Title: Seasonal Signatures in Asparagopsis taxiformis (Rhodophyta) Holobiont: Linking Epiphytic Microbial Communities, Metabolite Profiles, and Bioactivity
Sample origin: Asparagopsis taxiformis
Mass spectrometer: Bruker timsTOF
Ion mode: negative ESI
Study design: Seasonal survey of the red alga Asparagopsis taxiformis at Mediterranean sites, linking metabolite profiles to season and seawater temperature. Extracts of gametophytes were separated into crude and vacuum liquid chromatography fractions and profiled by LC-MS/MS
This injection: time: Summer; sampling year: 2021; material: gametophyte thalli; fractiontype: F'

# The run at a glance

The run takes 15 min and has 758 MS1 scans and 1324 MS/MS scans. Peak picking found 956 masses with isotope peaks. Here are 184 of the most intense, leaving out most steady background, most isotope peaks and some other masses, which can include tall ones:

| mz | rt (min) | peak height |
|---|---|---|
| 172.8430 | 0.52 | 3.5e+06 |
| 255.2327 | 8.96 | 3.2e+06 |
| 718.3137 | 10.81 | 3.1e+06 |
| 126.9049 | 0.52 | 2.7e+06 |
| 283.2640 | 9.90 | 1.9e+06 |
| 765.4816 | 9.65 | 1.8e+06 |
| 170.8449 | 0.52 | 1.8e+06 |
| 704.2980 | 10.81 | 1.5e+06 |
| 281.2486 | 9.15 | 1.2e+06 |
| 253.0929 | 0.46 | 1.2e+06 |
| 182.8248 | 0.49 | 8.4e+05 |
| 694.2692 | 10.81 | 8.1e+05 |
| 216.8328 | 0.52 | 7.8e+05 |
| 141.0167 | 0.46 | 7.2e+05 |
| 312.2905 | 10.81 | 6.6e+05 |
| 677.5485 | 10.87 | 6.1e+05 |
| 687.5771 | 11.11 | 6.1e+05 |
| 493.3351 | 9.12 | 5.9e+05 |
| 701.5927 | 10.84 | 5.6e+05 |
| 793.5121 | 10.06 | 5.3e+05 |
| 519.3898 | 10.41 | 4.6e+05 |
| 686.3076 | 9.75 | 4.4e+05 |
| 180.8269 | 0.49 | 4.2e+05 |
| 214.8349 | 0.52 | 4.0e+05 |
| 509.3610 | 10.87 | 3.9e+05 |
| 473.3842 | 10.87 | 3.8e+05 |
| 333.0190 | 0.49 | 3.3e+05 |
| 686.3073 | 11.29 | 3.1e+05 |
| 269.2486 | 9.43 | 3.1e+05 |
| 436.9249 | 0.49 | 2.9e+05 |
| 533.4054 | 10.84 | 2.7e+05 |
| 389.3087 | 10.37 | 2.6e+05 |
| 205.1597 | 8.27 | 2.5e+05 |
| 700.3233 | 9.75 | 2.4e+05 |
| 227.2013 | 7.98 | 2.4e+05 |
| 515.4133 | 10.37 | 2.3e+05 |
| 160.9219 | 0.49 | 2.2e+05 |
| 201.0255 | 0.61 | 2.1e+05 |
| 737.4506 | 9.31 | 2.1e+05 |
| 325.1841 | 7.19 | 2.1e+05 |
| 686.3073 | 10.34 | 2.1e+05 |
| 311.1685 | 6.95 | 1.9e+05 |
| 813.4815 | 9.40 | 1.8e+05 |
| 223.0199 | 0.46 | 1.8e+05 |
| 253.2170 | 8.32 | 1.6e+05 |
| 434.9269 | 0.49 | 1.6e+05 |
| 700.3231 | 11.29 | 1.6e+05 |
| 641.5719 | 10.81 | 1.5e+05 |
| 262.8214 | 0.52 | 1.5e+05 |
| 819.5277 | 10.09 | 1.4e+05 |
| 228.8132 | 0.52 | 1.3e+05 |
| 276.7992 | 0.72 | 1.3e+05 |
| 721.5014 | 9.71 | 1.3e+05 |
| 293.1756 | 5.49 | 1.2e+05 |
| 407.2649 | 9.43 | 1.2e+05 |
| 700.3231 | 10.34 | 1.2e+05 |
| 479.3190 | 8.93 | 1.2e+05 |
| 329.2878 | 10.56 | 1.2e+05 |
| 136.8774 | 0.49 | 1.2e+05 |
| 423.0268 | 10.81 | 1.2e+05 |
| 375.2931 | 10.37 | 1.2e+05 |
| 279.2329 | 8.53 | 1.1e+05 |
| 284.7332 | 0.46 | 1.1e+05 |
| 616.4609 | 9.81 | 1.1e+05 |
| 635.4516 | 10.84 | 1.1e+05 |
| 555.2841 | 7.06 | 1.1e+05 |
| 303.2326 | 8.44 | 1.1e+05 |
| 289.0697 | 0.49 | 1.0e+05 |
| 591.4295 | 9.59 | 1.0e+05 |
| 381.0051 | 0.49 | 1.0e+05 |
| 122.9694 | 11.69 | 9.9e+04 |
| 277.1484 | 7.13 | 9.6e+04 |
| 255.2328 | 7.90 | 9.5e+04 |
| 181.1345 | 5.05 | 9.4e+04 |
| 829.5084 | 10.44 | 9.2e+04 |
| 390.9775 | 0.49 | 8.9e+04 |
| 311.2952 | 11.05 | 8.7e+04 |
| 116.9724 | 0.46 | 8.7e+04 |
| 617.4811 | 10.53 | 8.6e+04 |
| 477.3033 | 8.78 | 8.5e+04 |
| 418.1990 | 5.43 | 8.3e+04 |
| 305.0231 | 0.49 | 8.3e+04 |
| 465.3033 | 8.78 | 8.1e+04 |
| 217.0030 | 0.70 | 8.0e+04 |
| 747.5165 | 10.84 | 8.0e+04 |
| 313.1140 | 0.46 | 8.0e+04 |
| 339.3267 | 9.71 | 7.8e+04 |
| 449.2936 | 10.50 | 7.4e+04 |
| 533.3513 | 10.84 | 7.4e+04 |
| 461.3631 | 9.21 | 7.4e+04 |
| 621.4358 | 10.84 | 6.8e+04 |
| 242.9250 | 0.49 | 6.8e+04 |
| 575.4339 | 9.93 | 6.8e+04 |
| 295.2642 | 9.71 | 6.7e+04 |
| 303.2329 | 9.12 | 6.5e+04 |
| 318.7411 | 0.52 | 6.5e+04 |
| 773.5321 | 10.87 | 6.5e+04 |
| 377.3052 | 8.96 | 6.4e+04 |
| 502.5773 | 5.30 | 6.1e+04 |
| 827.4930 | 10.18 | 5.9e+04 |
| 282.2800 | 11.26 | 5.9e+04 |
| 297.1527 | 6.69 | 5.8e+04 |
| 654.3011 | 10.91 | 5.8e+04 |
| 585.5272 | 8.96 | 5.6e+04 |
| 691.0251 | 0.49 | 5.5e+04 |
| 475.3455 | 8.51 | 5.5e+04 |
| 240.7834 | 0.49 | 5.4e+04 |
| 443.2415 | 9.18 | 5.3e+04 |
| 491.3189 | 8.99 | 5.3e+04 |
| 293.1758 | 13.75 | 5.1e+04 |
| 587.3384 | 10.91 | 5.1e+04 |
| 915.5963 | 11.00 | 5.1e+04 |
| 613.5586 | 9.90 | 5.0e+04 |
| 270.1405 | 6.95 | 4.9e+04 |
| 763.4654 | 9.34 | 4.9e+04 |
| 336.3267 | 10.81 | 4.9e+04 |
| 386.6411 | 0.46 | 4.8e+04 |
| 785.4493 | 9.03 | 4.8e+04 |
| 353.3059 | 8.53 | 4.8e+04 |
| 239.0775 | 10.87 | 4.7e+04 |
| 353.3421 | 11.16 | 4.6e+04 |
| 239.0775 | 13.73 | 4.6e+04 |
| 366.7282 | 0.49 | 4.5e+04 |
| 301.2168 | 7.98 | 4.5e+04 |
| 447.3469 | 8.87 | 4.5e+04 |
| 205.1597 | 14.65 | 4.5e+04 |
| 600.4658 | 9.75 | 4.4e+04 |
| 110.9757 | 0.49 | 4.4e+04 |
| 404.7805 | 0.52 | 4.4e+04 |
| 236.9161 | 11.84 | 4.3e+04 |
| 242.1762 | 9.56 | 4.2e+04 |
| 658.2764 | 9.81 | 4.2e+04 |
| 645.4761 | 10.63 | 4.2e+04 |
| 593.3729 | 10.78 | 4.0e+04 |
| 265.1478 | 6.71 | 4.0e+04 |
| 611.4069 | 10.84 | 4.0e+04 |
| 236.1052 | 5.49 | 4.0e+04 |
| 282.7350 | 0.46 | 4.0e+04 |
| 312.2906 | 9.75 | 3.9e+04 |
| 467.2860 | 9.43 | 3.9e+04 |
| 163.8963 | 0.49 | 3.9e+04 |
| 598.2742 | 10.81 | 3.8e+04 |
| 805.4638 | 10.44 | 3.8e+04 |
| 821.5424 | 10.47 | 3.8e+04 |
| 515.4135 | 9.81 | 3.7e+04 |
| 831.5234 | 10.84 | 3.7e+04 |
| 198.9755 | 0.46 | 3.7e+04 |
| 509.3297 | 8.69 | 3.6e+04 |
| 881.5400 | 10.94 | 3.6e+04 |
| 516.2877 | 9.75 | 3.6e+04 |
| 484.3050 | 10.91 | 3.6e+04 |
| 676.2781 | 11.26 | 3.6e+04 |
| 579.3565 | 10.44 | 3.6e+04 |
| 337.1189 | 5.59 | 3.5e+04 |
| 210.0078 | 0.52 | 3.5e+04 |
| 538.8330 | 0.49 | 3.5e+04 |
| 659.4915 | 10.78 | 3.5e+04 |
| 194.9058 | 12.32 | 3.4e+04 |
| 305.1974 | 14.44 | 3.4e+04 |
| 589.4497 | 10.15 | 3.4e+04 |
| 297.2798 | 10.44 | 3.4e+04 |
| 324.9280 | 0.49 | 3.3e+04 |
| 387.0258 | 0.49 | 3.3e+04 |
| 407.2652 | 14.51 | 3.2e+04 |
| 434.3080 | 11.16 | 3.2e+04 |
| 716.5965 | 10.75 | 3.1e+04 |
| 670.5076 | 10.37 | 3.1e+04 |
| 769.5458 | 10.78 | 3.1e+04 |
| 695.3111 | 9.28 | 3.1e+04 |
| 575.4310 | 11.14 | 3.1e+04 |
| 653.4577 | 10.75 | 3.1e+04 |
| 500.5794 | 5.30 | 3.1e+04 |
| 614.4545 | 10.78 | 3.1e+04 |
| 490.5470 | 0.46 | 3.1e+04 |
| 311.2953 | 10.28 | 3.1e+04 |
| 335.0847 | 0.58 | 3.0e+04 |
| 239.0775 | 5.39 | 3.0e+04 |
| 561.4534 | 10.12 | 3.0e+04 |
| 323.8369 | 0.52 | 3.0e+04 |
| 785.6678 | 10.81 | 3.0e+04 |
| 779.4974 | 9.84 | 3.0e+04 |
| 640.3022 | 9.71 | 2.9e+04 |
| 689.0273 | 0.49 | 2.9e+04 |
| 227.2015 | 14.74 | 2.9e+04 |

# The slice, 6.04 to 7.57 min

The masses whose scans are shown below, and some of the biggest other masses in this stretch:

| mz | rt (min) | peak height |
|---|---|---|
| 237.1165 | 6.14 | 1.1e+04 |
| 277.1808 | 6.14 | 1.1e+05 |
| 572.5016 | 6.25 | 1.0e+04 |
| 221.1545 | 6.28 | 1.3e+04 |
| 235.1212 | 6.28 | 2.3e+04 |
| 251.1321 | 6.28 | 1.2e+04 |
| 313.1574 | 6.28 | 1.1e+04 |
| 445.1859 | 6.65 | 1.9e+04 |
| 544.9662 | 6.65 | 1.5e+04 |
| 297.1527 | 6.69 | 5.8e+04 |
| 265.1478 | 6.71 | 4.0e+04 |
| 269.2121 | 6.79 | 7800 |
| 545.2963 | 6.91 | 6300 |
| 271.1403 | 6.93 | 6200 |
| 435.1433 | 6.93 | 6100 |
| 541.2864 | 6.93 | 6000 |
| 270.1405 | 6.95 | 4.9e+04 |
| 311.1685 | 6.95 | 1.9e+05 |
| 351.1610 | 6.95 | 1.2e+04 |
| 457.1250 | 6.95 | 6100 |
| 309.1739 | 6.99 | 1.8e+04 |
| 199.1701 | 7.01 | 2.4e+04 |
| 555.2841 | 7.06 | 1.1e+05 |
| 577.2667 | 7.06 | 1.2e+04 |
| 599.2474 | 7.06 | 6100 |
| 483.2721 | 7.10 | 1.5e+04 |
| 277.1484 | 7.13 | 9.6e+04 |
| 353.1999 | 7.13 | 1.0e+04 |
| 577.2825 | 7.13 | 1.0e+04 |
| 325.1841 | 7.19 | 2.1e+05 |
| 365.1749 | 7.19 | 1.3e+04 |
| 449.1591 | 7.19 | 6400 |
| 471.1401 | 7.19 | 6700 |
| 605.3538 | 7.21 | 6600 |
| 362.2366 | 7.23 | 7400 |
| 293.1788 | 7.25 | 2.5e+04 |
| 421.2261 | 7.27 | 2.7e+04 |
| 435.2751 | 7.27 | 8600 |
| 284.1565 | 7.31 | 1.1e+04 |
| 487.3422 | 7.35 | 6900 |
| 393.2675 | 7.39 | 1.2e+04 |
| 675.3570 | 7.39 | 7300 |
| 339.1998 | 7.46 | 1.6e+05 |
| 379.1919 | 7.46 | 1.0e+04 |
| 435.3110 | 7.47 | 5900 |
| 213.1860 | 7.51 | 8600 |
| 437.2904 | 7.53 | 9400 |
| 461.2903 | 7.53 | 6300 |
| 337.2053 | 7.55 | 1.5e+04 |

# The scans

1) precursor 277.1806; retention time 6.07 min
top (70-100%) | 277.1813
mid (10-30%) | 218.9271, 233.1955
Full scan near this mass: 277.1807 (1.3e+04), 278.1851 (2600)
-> Tentative composition C17H25O3-. A better scan would help confirm this.

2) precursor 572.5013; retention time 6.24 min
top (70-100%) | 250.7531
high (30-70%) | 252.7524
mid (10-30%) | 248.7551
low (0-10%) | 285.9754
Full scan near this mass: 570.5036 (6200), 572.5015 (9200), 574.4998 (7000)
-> Reads as inorganic or metal-containing ion.

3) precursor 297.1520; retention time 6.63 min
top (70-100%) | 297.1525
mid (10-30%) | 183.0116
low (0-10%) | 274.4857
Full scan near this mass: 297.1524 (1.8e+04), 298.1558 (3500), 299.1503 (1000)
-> Ion C16H25O3S-, likely [M-H]- of C16H26O3S; structure open. Likely class: Benzene and substituted derivatives. A better scan would help confirm this.
Candidates for C16H26O3S [M-H]-, with the chance of each:
4-decan-3-ylbenzenesulfonic acid, CCCCCCCC(CC)c1ccc(S(=O)(=O)O)cc1, p=0.17
4-decan-2-ylbenzenesulfonic acid, CCCCCCCCC(C)c1ccc(S(=O)(=O)O)cc1, p=0.06
4-decylbenzenesulfonic acid, CCCCCCCCCCc1ccc(S(=O)(=O)O)cc1, p=0.04
4-decan-5-ylbenzenesulfonic acid, CCCCCC(CCCC)c1ccc(S(=O)(=O)O)cc1, p=0.04
C10-LAS, CCCCCCC(CCC)c1ccc(S(=O)(=O)O)cc1, p=0.03
not listed, p=0.66
Peaks:
183.0116 C8H7O3S-
297.1525 C16H25O3S- (precursor)

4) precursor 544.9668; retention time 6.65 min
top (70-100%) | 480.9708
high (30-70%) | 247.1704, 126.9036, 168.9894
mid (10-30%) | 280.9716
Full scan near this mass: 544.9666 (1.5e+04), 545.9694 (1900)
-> Reads as inorganic or metal-containing ion. A better scan would help confirm this.

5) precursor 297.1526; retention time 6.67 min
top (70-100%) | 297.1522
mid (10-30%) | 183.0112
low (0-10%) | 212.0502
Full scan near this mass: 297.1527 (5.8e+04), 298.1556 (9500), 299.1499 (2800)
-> Composition C16H25O3S-; not identified further. A better scan would help confirm this.

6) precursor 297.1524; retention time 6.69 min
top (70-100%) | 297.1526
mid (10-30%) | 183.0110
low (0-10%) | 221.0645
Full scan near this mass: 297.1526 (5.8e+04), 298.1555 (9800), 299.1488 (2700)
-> Composition C16H25O3S-; not identified further. A better scan would help confirm this.

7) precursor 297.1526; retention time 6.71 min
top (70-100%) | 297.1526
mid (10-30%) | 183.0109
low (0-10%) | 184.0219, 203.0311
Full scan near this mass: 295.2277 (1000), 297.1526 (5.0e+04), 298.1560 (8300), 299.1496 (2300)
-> Composition C16H25O3S-; not identified further. A better scan would help confirm this.

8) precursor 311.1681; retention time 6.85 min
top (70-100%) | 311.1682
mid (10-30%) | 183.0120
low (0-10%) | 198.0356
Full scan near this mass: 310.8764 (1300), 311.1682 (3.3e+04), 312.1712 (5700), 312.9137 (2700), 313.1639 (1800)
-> Tentatively 4-undecylbenzenesulfonic acid, CCCCCCCCCCCc1ccc(S(=O)(=O)O)cc1 or a related isomer (C17H28O3S, [M-H]-). Likely class: Benzene and substituted derivatives. A better scan would help confirm this.
Peaks:
183.0120 C8H7O3S-
198.0356 C9H10O3S-•
311.1682 C17H27O3S- (precursor)

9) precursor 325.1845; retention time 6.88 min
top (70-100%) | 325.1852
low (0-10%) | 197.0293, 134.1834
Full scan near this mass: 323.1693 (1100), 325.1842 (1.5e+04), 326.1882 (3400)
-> Composition C18H29O3S-; not identified further. A better scan would help confirm this.

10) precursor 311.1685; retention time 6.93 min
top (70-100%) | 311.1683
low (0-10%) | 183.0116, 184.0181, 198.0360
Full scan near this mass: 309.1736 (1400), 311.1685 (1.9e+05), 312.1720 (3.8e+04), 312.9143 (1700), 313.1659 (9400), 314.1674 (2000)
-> Tentatively 4-undecan-3-ylbenzenesulfonic acid, CCCCCCCCC(CC)c1ccc(S(=O)(=O)O)cc1 or a related isomer (C17H28O3S, [M-H]-). Likely class: Benzene and substituted derivatives.
Candidates for C17H28O3S [M-H]-, with the chance of each:
4-undecan-3-ylbenzenesulfonic acid, CCCCCCCCC(CC)c1ccc(S(=O)(=O)O)cc1, p=0.15
4-undecan-2-ylbenzenesulfonic acid, CCCCCCCCCC(C)c1ccc(S(=O)(=O)O)cc1, p=0.08
C11-LAS, CCCCCCC(CCCC)c1ccc(S(=O)(=O)O)cc1, p=0.03
not listed, p=0.74
Peaks:
183.0116 C8H7O3S-
198.0360 C9H10O3S-•
311.1683 C17H27O3S- (precursor)

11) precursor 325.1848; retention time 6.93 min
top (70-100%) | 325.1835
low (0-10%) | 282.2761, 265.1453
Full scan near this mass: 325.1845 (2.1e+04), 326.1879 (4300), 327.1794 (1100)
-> Composition C18H29O3S-; not identified further. A better scan would help confirm this.

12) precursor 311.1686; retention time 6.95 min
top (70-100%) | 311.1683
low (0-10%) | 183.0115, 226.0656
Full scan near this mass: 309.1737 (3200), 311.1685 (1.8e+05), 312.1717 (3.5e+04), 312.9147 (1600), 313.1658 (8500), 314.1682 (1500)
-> Ion C17H27O3S-, likely [M-H]- of C17H28O3S; structure open. Likely class: Benzene and substituted derivatives. A better scan would help confirm this.
Candidates for C17H28O3S [M-H]-, with the chance of each:
4-undecylbenzenesulfonic acid, CCCCCCCCCCCc1ccc(S(=O)(=O)O)cc1, p=0.47
4-undecan-3-ylbenzenesulfonic acid, CCCCCCCCC(CC)c1ccc(S(=O)(=O)O)cc1, p=0.06
C11-LAS, CCCCCCC(CCCC)c1ccc(S(=O)(=O)O)cc1, p=0.04
not listed, p=0.43
Peaks:
183.0115 C8H7O3S-
311.1683 C17H27O3S- (precursor)

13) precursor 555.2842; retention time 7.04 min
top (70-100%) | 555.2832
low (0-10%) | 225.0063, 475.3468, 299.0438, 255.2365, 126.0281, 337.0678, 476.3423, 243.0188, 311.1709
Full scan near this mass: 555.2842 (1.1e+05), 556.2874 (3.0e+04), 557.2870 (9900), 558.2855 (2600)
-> Ion C25H47O11S-, likely [M-H]- of C25H48O11S; structure open.

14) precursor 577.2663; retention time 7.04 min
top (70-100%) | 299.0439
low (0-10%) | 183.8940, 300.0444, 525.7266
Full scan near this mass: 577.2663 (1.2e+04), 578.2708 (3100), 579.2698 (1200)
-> Appears at about the same time as scan 13, and the two masses fit one molecule, C25H48O11S, as [M-H]- there and [M+Na-2H]- here. Tentatively the lipid SQMG 16:0 (C25H48O11S, [M+Na-2H]-). Another ion of the same compound would help confirm this.
Peaks:
299.0439 C9H15O9S-

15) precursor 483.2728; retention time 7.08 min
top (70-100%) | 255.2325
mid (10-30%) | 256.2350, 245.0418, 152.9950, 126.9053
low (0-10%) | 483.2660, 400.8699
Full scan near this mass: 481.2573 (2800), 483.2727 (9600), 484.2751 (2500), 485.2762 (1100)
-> lysophosphatidylglycerol; LPG 16:0; C22H45O9P; [M-H]-.
Peaks:
152.9950 C3H6O5P-
255.2325 C16H31O2-

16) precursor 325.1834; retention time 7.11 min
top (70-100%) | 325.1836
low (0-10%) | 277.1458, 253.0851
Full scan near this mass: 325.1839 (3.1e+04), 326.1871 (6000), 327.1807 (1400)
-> Tentative composition C18H29O3S-. A better scan would help confirm this.

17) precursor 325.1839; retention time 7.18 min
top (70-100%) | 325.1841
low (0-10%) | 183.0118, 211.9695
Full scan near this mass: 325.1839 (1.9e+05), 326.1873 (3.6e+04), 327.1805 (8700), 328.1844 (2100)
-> Ion C18H29O3S-, likely [M-H]- of C18H30O3S; structure open. Likely class: Benzene and substituted derivatives. A better scan would help confirm this.
Candidates for C18H30O3S [M-H]-, with the chance of each:
4-dodecan-3-ylbenzenesulfonic acid, CCCCCCCCCC(CC)c1ccc(S(=O)(=O)O)cc1, p=0.17
4-dodecan-2-ylbenzenesulfonic acid, CCCCCCCCCCC(C)c1ccc(S(=O)(=O)O)cc1, p=0.07
Dodecylbenzenesulfonic acid, CCCCCCCCCCCCc1ccc(S(=O)(=O)O)cc1, p=0.05
not listed, p=0.71
Peaks:
183.0118 C8H7O3S-
325.1841 C18H29O3S- (precursor)

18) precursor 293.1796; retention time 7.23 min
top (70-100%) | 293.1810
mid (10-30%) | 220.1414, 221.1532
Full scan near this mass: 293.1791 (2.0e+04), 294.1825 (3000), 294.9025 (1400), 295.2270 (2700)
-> Composition C14H29O4S-; not identified further. A better scan would help confirm this.

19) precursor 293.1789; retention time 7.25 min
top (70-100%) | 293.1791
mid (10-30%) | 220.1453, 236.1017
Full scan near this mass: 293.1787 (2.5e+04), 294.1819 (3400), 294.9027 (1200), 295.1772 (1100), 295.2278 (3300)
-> Composition C14H29O4S-; not identified further. A better scan would help confirm this.

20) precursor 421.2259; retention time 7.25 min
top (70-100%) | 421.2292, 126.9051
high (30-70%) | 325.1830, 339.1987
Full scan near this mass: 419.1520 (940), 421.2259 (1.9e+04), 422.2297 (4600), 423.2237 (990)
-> Tentative composition C20H37O7S-. A better scan would help confirm this.

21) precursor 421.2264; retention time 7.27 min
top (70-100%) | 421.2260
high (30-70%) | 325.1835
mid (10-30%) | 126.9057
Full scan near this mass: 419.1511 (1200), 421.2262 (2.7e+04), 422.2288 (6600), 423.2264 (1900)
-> Ion C20H37O7S-, likely [M-H]- of C20H38O7S; structure open. A better scan would help confirm this.
Candidates for C20H38O7S [M-H]-, with the chance of each:
Docusate, CCCCC(CC)COC(=O)CC(C(=O)OCC(CC)CCCC)S(=O)(=O)O, p=0.27
dioctyl 2-(trioxidanylsulfanyl)butanedioate, CCCCCCCCOC(=O)CC(SOOO)C(=O)OCCCCCCCC, p=0.05
bis(2-ethylhexyl) 2-(trioxidanylsulfanyl)butanedioate, CCCCC(CC)COC(=O)CC(SOOO)C(=O)OCC(CC)CCCC, p=0.04
1,4-dioxo-1,4-bis(2-propylpentoxy)butane-2-sulfonic acid, CCCC(CCC)COC(=O)CC(C(=O)OCC(CCC)CCC)S(=O)(=O)O, p=0.03
not listed, p=0.61
Peaks:
325.1835 C18H29O3S-
421.2260 C20H37O7S- (precursor)

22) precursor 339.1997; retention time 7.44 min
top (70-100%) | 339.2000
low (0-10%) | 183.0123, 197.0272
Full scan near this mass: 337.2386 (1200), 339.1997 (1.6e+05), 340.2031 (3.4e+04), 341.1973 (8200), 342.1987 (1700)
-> Ion C19H31O3S-, likely [M-H]- of C19H32O3S; structure open.
Peaks:
183.0123 C8H7O3S-
197.0272 C9H9O3S-
339.2000 C19H31O3S- (precursor)

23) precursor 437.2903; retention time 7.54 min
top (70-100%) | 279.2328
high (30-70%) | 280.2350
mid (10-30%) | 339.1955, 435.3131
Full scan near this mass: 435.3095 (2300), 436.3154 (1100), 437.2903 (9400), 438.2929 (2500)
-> Tentative composition C25H41O6-.
Peaks:
279.2328 C18H31O2-
339.1955 C22H27O3-

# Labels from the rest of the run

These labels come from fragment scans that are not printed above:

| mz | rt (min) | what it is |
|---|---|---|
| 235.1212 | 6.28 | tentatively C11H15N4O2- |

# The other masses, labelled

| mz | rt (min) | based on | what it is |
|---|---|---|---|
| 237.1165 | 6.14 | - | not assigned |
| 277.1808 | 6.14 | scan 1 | tentatively C17H25O3- |
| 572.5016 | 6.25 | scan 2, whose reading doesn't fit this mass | not assigned |
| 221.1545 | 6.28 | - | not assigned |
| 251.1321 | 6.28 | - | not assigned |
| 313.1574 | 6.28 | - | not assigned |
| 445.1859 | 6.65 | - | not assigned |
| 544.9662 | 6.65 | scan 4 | probably an inorganic or metal-containing ion |
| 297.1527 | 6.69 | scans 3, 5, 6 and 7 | probably C16H26O3S [M-H]- |
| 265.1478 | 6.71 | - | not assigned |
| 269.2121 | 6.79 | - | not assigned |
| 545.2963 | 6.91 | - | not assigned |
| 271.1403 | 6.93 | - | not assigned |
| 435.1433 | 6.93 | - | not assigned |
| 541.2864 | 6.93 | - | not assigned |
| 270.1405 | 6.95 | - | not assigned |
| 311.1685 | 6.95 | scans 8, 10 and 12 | tentatively 4-undecylbenzenesulfonic acid or an isomer, C17H28O3S [M-H]-, usually a lab contaminant |
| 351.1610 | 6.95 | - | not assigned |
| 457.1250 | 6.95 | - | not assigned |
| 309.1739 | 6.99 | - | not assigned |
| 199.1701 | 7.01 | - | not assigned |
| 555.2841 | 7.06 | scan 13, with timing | probably [M-H]- of the molecule that gives 577.2667 (tentatively SQMG 16:0) |
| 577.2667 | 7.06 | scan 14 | tentatively SQMG 16:0, C25H48O11S [M+Na-2H]- |
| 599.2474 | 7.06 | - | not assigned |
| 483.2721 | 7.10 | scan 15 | LPG 16:0, C22H45O9P [M-H]- |
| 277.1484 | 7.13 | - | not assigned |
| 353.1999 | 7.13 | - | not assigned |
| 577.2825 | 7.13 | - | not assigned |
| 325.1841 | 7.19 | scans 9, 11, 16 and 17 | probably C18H30O3S [M-H]- |
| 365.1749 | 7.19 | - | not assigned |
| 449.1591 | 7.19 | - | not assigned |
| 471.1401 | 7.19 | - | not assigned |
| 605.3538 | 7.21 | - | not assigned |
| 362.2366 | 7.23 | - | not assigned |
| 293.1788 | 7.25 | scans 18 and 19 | probably C14H29O4S- |
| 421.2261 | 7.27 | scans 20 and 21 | probably C20H38O7S [M-H]- |
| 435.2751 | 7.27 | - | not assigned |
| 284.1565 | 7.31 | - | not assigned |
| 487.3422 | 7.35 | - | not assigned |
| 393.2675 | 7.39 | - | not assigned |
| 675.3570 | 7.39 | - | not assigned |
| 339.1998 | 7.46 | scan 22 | probably C19H32O3S [M-H]- |
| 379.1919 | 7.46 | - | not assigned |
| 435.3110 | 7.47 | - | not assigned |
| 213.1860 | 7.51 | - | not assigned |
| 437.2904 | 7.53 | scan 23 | tentatively C25H41O6- |
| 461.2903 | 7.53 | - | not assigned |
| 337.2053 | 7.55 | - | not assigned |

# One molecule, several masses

- At 7.06 min, 2 masses probably come from one molecule, tentatively SQMG 16:0 (C25H48O11S): 577.2667 [M+Na-2H]- and 555.2841 [M-H]-.